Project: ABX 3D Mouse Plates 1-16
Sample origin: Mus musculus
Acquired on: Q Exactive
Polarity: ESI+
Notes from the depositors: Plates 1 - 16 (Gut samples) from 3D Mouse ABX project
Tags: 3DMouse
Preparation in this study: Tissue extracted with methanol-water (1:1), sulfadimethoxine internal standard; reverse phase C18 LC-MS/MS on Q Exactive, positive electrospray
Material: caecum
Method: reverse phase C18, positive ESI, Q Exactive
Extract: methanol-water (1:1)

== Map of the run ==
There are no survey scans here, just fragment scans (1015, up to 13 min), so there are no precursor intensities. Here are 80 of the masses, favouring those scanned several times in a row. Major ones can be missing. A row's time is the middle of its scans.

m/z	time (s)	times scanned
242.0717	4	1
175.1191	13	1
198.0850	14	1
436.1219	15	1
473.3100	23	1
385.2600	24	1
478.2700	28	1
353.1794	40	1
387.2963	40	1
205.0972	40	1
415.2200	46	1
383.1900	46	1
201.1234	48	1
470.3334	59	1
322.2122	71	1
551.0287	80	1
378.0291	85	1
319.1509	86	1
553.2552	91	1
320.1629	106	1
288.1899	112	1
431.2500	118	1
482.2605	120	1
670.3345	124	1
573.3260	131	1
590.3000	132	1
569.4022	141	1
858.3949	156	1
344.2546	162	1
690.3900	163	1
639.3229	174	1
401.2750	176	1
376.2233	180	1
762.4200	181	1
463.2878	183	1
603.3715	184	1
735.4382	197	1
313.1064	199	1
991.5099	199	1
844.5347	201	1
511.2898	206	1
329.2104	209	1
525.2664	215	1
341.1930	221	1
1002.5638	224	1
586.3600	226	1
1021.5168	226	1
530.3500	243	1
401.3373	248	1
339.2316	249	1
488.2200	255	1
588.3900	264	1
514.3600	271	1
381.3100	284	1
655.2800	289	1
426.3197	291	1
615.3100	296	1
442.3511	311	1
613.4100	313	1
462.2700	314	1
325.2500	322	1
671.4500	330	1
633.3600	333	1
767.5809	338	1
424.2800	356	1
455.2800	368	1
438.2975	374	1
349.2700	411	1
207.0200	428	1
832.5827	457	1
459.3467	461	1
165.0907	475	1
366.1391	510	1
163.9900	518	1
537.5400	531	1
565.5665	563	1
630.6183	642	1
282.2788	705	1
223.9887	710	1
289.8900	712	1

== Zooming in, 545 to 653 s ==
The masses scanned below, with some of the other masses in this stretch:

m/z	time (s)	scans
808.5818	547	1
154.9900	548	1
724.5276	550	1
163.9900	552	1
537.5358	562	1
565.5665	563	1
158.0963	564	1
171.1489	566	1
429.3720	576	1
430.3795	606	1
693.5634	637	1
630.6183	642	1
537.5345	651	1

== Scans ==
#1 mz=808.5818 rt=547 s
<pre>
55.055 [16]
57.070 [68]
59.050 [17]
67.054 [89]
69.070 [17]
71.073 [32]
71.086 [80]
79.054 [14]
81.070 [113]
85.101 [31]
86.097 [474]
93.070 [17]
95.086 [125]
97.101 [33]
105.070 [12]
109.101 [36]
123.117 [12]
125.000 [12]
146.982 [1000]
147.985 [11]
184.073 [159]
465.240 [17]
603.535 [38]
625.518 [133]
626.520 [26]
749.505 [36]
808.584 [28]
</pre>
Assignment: C44H84NNaO8P+; most likely C44H84NO8P as [M+Na]+. No structure assigned. Likely class: Glycerophospholipids.
Peak assignments:
  57.070 C4H9+
  67.054 C5H7+
  71.086 C5H11+
  81.070 C6H9+
  86.097 C5H12N+
  95.086 C7H11+
  146.982 C2H5NaO4P+
  808.584 C44H84NNaO8P+ precursor

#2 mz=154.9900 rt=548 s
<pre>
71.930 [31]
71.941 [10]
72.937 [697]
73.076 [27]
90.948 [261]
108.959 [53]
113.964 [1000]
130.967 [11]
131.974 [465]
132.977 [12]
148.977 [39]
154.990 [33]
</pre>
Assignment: Reads as inorganic or metal-containing ion.

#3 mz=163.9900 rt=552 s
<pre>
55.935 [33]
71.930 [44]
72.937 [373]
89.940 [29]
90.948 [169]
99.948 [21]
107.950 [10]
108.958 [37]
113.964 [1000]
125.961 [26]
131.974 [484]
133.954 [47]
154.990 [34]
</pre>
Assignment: Reads as inorganic or metal-containing ion.

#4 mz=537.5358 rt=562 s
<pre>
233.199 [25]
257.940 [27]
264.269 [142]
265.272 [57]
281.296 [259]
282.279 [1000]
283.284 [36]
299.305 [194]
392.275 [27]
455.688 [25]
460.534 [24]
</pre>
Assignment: Tentative composition C34H69N2O2+.
Peak assignments:
  264.269 C18H34N+
  281.296 C18H37N2+
  282.279 C18H36NO+
  299.305 C18H39N2O+
Ranked candidates for C34H68N2O2 [M+H]+:
  N-[2-(hexadecanoylamino)ethyl]hexadecanamide, CCCCCCCCCCCCCCCC(=O)NCCNC(=O)CCCCCCCCCCCCCCC 33%
  N-(2-aminoethyl)-N-hexadecanoylhexadecanamide, CCCCCCCCCCCCCCCC(=O)N(CCN)C(=O)CCCCCCCCCCCCCCC 4%
  something else 63%

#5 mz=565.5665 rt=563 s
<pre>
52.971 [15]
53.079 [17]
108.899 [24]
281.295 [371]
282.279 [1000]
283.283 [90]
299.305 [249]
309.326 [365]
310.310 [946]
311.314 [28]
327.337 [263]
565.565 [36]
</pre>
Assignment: [M+H]+ of C36H72N2O2; probably N-[2-(hexadecanoylamino)ethyl]octadecanamide, CCCCCCCCCCCCCCCCCC(=O)NCCNC(=O)CCCCCCCCCCCCCCC or a near isomer. Likely class: Fatty Acyls.
Peak assignments:
  281.295 C18H37N2+
  282.279 C18H36NO+
  299.305 C18H39N2O+
  309.326 C20H41N2+
  310.310 C20H40NO+
  327.337 C20H43N2O+
  565.565 C36H73N2O2+ precursor

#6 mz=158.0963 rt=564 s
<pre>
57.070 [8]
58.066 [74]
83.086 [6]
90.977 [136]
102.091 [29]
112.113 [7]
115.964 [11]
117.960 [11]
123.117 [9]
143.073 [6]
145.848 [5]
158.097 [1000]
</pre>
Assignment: Tentative composition C11H12N+. The call may need more than this one scan.

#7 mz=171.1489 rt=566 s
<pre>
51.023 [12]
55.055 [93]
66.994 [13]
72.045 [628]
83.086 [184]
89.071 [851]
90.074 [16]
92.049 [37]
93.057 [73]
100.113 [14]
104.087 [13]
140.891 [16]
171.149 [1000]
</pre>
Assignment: C9H19N2O+; most likely C9H18N2O as [M+H]+. No structure assigned.
Peak assignments:
  55.055 C4H7+ (loss of C5H12N2O)
  72.045 C3H6NO+ (loss of C6H13N)
  83.086 C6H11+ (loss of C3H8N2O)
  89.071 C3H9N2O+ (loss of C6H10)
  92.049 C6H6N+
  171.149 C9H19N2O+ precursor
Ranked candidates for C9H18N2O [M+H]+:
  3-Cyclohexyl-1,1-dimethylurea, CN(C)C(=O)NC1CCCCC1 28%
  something else 72%

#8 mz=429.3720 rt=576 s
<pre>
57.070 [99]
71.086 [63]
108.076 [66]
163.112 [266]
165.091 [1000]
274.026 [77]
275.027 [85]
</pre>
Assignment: Tentative composition C29H49O2+.
Peak assignments:
  57.070 C4H9+
  71.086 C5H11+
  163.112 C11H15O+
  165.091 C10H13O2+
Ranked candidates:
  Cc1c(C)c2c(c(C)c1O)CCC(C)(C=CCC(C)CCCC(C)CCCC(C)C)O2 as [M+H]+ 20%
  13-hydroxy-alpha-tocopherol, Cc1c(C)c2c(c(C)c1O)CCC(C)(CCCC(C)CCCC(C)CCCC(C)CO)O2 as [M+H-H2O]+ 4%
  Cc1c(C)c2c(c(C)c1O)CCC(C)(CCCC(C)CCCC(C)CCCC(C)(C)O)O2 as [M+H-H2O]+ 3%
  Cc1c(C)c2c(c(C)c1O)CCC(C)(CCCC(C)CCCC(C)CCC1CC1C)O2 as [M+H]+ 3%
  something else 70%

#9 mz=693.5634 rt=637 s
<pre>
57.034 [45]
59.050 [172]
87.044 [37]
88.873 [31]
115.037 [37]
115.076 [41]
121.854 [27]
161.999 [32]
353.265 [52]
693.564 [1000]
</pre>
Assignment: Small ions: 115.076 C6H11O2+, 87.044 C4H7O2+, 59.050 C3H7O+, 57.034 C3H5O+. Formula: undetermined. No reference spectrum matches.

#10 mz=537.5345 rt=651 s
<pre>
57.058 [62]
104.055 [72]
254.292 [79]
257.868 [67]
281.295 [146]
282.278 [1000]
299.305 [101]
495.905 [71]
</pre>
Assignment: [M+H]+ of C34H68N2O2; a weak lead is N-[2-(hexadecanoylamino)ethyl]hexadecanamide, CCCCCCCCCCCCCCCC(=O)NCCNC(=O)CCCCCCCCCCCCCCC or something close to it. Likely class: Fatty Acyls.
Peak assignments:
  281.295 C18H37N2+
  282.278 C18H36NO+
  299.305 C18H39N2O+

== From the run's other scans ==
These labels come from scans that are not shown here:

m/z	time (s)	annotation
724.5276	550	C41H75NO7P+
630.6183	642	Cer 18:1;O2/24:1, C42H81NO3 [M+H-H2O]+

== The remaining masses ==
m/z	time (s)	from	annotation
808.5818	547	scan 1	probably C44H84NO8P [M+Na]+
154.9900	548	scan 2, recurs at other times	probably an inorganic or metal-containing ion (perhaps background, or a peak's tail)
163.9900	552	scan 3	probably an inorganic or metal-containing ion
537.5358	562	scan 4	tentatively C34H69N2O2+
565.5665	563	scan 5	likely N-[2-(hexadecanoylamino)ethyl]octadecanamide or an isomer, C36H72N2O2 [M+H]+, usually a lab contaminant
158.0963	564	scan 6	tentatively C11H12N+
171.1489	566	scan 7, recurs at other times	probably C9H18N2O [M+H]+ (perhaps background, or a peak's tail)
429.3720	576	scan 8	tentatively C29H49O2+
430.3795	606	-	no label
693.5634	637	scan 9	no label
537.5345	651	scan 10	tentatively N-[2-(hexadecanoylamino)ethyl]hexadecanamide or an isomer, C34H68N2O2 [M+H]+, usually a lab contaminant